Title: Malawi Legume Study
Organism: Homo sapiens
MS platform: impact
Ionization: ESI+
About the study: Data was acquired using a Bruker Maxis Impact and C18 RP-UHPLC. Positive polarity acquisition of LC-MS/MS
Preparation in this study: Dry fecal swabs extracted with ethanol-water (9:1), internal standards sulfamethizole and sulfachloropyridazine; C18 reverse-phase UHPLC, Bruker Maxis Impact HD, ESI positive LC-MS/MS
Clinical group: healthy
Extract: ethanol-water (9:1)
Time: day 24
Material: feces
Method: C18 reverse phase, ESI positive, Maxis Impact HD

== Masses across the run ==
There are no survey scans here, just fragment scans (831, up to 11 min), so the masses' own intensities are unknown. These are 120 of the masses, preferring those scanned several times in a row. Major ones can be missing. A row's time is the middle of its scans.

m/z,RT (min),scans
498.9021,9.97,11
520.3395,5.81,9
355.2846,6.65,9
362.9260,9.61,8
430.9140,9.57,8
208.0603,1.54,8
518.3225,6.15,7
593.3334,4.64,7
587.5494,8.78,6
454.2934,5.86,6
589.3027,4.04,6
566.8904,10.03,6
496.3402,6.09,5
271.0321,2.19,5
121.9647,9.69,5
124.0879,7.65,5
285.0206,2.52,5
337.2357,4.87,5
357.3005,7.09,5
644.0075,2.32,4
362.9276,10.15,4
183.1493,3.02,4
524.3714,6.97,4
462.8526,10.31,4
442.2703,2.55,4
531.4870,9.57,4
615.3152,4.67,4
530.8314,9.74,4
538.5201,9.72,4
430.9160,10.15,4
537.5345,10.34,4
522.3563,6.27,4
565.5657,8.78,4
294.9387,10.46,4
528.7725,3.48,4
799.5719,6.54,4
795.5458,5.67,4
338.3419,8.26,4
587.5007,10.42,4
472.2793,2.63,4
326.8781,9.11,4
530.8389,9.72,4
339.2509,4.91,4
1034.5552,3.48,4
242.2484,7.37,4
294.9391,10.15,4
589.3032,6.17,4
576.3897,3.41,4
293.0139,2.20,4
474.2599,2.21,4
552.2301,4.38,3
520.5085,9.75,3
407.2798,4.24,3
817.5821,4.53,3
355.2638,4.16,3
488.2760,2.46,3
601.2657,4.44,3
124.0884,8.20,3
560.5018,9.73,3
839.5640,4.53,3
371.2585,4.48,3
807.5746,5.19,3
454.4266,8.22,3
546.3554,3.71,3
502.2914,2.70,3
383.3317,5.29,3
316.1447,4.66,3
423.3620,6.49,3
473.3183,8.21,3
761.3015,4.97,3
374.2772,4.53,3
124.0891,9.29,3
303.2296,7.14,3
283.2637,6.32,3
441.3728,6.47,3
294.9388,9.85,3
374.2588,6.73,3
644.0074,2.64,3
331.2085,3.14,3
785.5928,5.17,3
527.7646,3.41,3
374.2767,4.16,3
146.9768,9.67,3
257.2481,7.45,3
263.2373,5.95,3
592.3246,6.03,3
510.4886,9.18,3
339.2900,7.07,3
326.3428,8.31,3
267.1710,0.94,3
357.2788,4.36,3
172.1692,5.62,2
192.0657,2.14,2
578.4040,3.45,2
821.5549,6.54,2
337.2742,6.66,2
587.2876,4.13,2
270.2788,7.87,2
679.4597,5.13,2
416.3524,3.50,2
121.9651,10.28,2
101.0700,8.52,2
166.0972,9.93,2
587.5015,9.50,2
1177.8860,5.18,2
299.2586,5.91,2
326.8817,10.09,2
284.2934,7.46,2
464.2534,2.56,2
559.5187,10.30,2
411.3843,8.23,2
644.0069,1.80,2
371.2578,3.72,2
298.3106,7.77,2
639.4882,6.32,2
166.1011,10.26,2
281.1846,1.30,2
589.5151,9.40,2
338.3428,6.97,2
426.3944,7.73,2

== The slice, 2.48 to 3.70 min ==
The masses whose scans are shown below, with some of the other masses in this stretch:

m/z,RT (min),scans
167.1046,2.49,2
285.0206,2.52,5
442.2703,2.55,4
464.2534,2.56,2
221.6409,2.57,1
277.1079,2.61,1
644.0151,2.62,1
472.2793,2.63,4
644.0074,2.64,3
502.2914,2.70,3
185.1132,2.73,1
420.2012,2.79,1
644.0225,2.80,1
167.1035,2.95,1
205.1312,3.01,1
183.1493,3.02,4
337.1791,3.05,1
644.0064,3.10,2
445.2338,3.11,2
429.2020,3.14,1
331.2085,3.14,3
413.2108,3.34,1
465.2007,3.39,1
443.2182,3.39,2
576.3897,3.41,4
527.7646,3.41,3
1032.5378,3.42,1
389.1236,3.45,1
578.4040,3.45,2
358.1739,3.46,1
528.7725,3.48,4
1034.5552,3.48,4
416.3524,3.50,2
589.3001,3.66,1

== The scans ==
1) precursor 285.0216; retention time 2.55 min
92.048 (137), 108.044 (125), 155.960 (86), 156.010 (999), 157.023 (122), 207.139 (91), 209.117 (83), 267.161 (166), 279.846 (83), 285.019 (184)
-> [M+H]+ of C10H9ClN4O2S; best candidate, uncertain: Sulfachloropyridazine, Nc1ccc(S(=O)(=O)Nc2ccc(Cl)nn2)cc1. (p = 0.56).
Annotated peaks: 108.044: C6H6NO+; 285.019: C10H10ClN4O2S+ (precursor)
Structure candidates for C10H9ClN4O2S [M+H]+, most likely first: Sulfachloropyridazine, Nc1ccc(S(=O)(=O)Nc2ccc(Cl)nn2)cc1 (56%); Sulfaclozine, Nc1ccc(S(=O)(=O)Nc2cncc(Cl)n2)cc1 (36%); other (8%)

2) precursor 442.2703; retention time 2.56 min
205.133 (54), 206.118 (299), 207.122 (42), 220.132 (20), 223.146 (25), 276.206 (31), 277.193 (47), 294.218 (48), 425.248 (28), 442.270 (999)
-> C25H36N3O4+; most likely C25H35N3O4 as [M+H]+. No structure assigned. (p = 0.87).
Annotated peaks: 205.133: C12H17N2O+; 206.118: C12H16NO2+; 220.132: C13H18NO2+; 223.146: C12H19N2O2+; 276.206: C16H26N3O+; 294.218: C16H28N3O2+; 442.270: C25H36N3O4+ (precursor)
Structure candidates for C25H35N3O4 [M+H]+, most likely first: NCCCCN(CCCNC(=O)CCc1ccc(O)cc1)C(=O)CCc1ccc(O)cc1 (in silico) (11%); O=C(CCc1ccc(O)cc1)NCCCCNCCCNC(=O)CCc1ccc(O)cc1 (in silico) (5%); other (84%)

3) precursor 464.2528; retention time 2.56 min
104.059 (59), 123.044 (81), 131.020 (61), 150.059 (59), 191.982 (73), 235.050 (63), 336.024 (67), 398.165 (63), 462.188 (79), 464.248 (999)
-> Appears at about the same time as scan 2, and together they fit one molecule, C25H35N3O4, as [M+H]+ there and [M+Na]+ here. That would make the ion C25H35N3NaO4+.

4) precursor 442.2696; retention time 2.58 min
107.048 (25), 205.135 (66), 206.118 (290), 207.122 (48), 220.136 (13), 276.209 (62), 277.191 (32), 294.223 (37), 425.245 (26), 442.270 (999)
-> C25H36N3O4+; most likely C25H35N3O4 as [M+H]+. No structure assigned. (p = 0.85). Likely class: Phenols.
Annotated peaks: 205.135: C12H17N2O+; 206.118: C12H16NO2+; 277.191: C16H25N2O2+; 294.223: C21H28N+; 425.245: C25H33N2O4+; 442.270: C25H36N3O4+ (precursor)
Structure candidates for C25H35N3O4 [M+H]+, most likely first: NCCCCN(CCCNC(=O)CCc1ccc(O)cc1)C(=O)CCc1ccc(O)cc1 (in silico) (11%); O=C(CCc1ccc(O)cc1)NCCCCNCCCNC(=O)CCc1ccc(O)cc1 (in silico) (5%); other (84%)

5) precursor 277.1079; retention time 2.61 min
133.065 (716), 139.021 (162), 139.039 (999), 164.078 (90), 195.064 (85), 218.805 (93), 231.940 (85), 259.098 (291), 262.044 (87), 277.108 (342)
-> C15H17O5+; most likely C15H16O5 as [M+H]+. No structure assigned. (p = 0.82).
Annotated peaks: 133.065: C9H9O+; 139.039: C7H7O3+; 195.064: C10H11O4+; 259.098: C15H15O4+; 277.108: C15H17O5+ (precursor)

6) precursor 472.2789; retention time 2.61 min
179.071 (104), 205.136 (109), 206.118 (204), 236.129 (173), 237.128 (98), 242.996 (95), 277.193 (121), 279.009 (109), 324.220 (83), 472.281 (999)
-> C26H38N3O5+; most likely C26H37N3O5 as [M+H]+. No structure assigned. This scan alone may not settle the call. (p = 0.85).
Annotated peaks: 179.071: C10H11O3+; 206.118: C12H16NO2+; 236.129: C13H18NO3+; 237.128: C17H17O+; 277.193: C16H25N2O2+; 472.281: C26H38N3O5+ (precursor)

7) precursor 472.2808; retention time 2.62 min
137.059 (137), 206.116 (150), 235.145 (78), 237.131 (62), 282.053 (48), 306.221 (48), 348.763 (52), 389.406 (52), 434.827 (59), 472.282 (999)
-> Composition C26H38N3O5+; not identified further. This scan alone may not settle the call.

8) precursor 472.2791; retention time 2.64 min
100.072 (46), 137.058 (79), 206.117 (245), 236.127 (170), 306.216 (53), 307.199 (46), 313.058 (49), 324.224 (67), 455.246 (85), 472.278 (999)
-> Tentative composition C26H38N3O5+. This scan alone may not settle the call.

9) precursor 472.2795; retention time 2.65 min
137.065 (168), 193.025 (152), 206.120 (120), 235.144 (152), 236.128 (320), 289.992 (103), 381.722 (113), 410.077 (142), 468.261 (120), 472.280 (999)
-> Tentative composition C26H38N3O5+. This scan alone may not settle the call.

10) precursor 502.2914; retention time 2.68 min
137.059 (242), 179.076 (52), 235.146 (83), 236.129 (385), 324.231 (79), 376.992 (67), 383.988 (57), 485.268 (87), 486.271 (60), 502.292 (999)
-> Tentative composition C27H40N3O6+. (p = 0.63).
Annotated peaks: 137.059: C8H9O2+; 235.146: C13H19N2O2+; 236.129: C13H18NO3+; 324.231: C22H30NO+; 485.268: C27H37N2O6+; 502.292: C27H40N3O6+ (precursor)

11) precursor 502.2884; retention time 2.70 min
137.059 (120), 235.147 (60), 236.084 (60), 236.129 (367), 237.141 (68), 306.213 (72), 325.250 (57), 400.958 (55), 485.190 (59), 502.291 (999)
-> Tentative composition C27H40N3O6+. This scan alone may not settle the call. (p = 0.75).
Annotated peaks: 137.059: C8H9O2+; 235.147: C18H19+; 236.129: C13H18NO3+; 325.250: C18H33N2O3+; 502.291: C27H40N3O6+ (precursor)

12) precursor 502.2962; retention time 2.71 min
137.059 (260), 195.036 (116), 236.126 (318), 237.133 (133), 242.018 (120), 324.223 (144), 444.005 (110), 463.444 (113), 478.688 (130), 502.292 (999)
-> Tentative composition C27H40N3O6+. This scan alone may not settle the call.

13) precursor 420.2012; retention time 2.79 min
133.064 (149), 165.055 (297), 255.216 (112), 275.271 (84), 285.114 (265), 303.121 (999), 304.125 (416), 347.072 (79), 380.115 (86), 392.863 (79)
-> Tentative composition C22H30NO7+. (p = 0.80).
Annotated peaks: 133.064: C9H9O+; 165.055: C9H9O3+; 285.114: C17H17O4+; 303.121: C17H19O5+

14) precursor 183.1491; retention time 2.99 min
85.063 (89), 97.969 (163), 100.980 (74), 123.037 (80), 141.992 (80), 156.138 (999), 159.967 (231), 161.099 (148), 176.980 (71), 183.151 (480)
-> Tentative composition C10H19N2O+. (p = 0.55).
Annotated peaks: 156.138: C9H18NO+; 183.151: C10H19N2O+ (precursor)

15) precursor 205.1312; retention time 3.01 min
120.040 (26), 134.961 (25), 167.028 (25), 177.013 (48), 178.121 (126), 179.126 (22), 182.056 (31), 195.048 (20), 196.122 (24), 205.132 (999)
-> Composition C10H18N2NaO+; not identified further. This scan alone may not settle the call.

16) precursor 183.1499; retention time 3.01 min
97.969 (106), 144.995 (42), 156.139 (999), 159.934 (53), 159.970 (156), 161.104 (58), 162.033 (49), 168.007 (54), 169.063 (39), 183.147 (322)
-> C10H19N2O+; most likely C10H18N2O as [M+H]+. No structure assigned. This scan alone may not settle the call. (p = 0.88).
Annotated peaks: 156.139: C9H18NO+

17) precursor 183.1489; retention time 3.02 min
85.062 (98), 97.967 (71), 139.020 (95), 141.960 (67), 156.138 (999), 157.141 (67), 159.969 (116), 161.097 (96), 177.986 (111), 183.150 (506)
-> C10H19N2O+; most likely C10H18N2O as [M+H]+. No structure assigned. This scan alone may not settle the call. (p = 0.86).
Annotated peaks: 156.138: C9H18NO+; 183.150: C10H19N2O+ (precursor)

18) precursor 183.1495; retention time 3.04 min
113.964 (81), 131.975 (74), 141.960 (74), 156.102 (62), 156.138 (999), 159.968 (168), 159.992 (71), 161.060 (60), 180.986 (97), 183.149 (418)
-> C10H19N2O+; most likely C10H18N2O as [M+H]+. No structure assigned. This scan alone may not settle the call. (p = 0.82).
Annotated peaks: 156.138: C9H18NO+; 183.149: C10H19N2O+ (precursor)

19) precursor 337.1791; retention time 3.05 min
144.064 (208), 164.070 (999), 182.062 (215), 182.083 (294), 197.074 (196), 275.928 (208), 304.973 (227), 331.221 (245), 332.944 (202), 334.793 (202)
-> Tentative composition C17H25N2O5+. This scan alone may not settle the call.

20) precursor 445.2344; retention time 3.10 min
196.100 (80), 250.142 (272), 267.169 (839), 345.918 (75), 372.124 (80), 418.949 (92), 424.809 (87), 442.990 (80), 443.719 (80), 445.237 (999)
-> Tentative composition C24H33N2O6+. (p = 0.55).
Annotated peaks: 267.169: C14H23N2O3+; 445.237: C24H33N2O6+ (precursor)
Structure candidates for C24H32N2O6 [M+H]+, most likely first: JBIR-94, COc1cc(CCC(=O)NCCCCNC(=O)CCc2ccc(O)c(OC)c2)ccc1O (22%); other (78%)

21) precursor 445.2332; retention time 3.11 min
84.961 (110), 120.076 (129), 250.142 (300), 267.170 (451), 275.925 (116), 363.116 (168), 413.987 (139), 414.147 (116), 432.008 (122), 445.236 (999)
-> Tentative composition C24H33N2O6+.

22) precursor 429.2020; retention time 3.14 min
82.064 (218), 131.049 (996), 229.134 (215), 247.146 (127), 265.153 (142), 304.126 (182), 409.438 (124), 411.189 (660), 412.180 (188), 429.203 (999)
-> Tentative composition C23H29N2O6+. (p = 0.55).
Annotated peaks: 131.049: C9H7O+; 229.134: C14H17N2O+; 247.146: C14H19N2O2+; 411.189: C23H27N2O5+; 429.203: C23H29N2O6+ (precursor)

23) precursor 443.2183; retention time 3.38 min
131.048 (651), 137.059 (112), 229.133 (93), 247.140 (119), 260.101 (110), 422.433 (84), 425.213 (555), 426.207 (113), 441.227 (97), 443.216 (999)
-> Tentative composition C24H31N2O6+. This scan alone may not settle the call. (p = 0.86).
Annotated peaks: 131.048: C9H7O+; 137.059: C8H9O2+; 229.133: C14H17N2O+; 443.216: C24H31N2O6+ (precursor)

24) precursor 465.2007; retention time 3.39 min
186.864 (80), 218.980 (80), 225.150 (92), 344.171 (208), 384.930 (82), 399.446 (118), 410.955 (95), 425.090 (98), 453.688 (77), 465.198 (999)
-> Tentative composition C24H30N2NaO6+. This ion alone may not settle the call.

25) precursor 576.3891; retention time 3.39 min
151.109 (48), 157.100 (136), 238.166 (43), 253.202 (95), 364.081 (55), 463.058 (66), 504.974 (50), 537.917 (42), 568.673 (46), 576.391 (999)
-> Tentative composition C33H54NO7+. This scan alone may not settle the call.

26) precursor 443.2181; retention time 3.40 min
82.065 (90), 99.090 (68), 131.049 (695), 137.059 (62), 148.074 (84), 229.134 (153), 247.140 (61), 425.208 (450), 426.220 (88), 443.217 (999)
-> Tentative composition C24H31N2O6+. This scan alone may not settle the call. (p = 0.85).
Annotated peaks: 82.065: C5H8N+; 131.049: C9H7O+; 137.059: C8H9O2+; 229.134: C14H17N2O+; 425.208: C24H29N2O5+; 443.217: C24H31N2O6+ (precursor)

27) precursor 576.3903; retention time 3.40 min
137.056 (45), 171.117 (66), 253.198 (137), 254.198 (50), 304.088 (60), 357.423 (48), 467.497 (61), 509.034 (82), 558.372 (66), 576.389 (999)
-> Tentative composition C33H54NO7+.

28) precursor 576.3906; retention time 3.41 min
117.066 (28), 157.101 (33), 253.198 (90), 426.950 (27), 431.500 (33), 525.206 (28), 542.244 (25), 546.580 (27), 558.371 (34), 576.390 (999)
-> Tentative composition C33H54NO7+.

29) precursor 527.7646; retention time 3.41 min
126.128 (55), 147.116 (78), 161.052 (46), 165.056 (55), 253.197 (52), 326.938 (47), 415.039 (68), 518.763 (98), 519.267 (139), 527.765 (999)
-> Small ions: 126.128 C8H16N+.

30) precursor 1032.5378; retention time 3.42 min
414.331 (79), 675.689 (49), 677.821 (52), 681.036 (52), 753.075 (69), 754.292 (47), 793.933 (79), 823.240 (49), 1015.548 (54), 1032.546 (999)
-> Tentative composition C50H82NO21+.

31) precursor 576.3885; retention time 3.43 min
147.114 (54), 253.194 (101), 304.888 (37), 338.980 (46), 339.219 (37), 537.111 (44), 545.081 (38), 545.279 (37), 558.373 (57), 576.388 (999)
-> Tentative composition C33H54NO7+. This scan alone may not settle the call.

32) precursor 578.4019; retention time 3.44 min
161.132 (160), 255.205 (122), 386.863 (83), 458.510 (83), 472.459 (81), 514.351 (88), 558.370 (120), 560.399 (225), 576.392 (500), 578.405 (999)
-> Tentative composition C33H56NO7+. This scan alone may not settle the call.

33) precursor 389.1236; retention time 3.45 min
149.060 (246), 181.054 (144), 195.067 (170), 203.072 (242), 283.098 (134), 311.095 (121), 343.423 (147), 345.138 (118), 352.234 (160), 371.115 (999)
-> Tentative composition C20H21O8+. Some main peaks are unassigned, so the spectrum may be mixed.

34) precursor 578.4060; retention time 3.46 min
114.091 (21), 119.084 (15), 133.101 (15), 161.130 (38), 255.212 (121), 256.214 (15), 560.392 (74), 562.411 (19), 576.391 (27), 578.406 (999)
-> Tentative composition C33H56NO7+. (p = 0.87).
Annotated peaks: 114.091: C6H12NO+; 133.101: C10H13+; 255.212: C19H27+; 560.392: C33H54NO6+; 578.406: C33H56NO7+ (precursor)
Structure candidates, most likely first: CC1CCC2(NC1)OC1CC3C4CCC5CC(OC6OC(CO)C(O)C(O)C6O)CCC5(C)C4CCC3(C)C1C2C as [M+H]+ (32%); Capsicastrine, CC1CCC(C(C)C2C(O)CC3C4CC=C5CC(OC6OC(CO)C(O)C(O)C6O)CCC5(C)C4CCC32C)NC1 as [M+H]+ (17%); Jurubin, CC(CCC1(O)OC2CC3C4CCC5CC(N)CCC5(C)C4CCC3(C)C2C1C)COC1OC(CO)C(O)C(O)C1O as [M+H-H2O]+ (8%); CC1CC=C(C(C)C2CCC3C4CC(O)C5CC(OC6OC(CO)C(O)C(O)C6O)CCC5(C)C4CCC23C)NC1 as [M+H]+ (5%); other (38%)

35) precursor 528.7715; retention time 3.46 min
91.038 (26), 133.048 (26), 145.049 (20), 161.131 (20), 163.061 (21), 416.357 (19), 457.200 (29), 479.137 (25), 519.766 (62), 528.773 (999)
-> Small ions: 91.038 C3H7O3+.

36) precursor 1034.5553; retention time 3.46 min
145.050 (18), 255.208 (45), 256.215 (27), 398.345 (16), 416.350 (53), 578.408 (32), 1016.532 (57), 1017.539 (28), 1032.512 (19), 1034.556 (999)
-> Composition C50H84NO21+; not identified further.

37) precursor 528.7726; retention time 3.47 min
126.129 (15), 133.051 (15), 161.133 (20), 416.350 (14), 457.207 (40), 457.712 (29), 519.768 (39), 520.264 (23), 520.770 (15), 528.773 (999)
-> Small ions: 161.133 C12H17+.

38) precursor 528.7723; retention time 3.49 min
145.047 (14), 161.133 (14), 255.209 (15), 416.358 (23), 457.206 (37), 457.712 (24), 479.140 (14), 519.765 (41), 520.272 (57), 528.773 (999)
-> Small ions: 161.133 C12H17+.

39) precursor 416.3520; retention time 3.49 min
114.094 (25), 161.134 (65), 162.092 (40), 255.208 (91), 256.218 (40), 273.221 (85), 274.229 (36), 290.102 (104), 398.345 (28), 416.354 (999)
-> Composition C27H46NO2+; not identified further. Possibly formed in the source.

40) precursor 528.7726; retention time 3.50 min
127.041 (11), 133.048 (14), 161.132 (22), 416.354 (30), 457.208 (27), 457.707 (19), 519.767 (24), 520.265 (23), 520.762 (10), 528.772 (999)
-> Unassigned.

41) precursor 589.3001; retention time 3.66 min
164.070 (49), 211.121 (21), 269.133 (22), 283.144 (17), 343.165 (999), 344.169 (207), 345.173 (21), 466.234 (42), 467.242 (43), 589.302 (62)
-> [M+H]+ of C33H40N4O6; best candidate, uncertain: C=CC1=C(C)C(CC2=NC(=Cc3[nH]c(CC4NC(=O)C(C)=C4CC)c(C)c3CCC(=O)O)C(CCC(=O)O)=C2C)NC1=O. (p = 0.59).
Annotated peaks: 164.070: C9H10NO2+; 343.165: C19H23N2O4+; 466.234: C26H32N3O5+; 589.302: C33H41N4O6+ (precursor)
Structure candidates for C33H40N4O6 [M+H]+, most likely first: C=CC1=C(C)C(CC2=NC(=Cc3[nH]c(CC4NC(=O)C(C)=C4CC)c(C)c3CCC(=O)O)C(CCC(=O)O)=C2C)NC1=O (59%); other (41%)

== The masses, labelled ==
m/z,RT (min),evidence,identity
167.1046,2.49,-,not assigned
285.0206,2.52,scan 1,"tentatively Sulfachloropyridazine, C10H9ClN4O2S [M+H]+, often an added standard"
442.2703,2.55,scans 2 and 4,probably C25H35N3O4 [M+H]+
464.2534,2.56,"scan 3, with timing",probably [M+Na]+ of the molecule that gives 442.2703 (C25H35N3O4)
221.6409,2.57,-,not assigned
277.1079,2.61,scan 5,probably C15H16O5 [M+H]+
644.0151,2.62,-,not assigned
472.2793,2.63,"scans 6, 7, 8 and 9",probably C26H37N3O5 [M+H]+
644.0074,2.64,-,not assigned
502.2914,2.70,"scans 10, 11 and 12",tentatively C27H40N3O6+
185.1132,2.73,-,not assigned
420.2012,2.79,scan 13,tentatively C22H30NO7+
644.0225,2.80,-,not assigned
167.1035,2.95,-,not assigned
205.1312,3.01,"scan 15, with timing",probably [M+Na]+ of the molecule that gives 183.1493 (C10H18N2O)
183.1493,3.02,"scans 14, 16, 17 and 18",probably C10H18N2O [M+H]+
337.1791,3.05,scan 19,tentatively C17H25N2O5+
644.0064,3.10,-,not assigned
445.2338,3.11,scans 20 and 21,tentatively C24H33N2O6+
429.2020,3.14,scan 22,tentatively C23H29N2O6+
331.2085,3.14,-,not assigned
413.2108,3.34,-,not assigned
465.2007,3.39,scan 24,tentatively C24H30N2NaO6+
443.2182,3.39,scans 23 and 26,tentatively C24H31N2O6+
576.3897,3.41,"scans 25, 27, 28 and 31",tentatively C33H54NO7+
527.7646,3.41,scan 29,not assigned
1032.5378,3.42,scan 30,tentatively C50H82NO21+
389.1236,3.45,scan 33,tentatively C20H21O8+ (the spectrum may be mixed)
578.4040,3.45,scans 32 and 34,tentatively C33H56NO7+
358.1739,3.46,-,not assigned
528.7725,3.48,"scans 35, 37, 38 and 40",not assigned
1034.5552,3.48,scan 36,probably C50H84NO21+
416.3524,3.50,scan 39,probably C27H46NO2+
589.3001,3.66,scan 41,"tentatively C=CC1=C(C)C(CC2=NC(=Cc3[nH]c(CC4NC(=O)C(C)=C4CC)c(C)c3CCC(=O)O)C(CCC(=O)O)=C2C)NC1=O, C33H40N4O6 [M+H]+"

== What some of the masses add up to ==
- At 2.55 min, 2 masses probably come from one molecule, C25H35N3O4: 442.2703 [M+H]+ and 464.2534 [M+Na]+.
- At 3.02 min, 2 masses probably come from one molecule, C10H18N2O: 183.1493 [M+H]+ and 205.1312 [M+Na]+.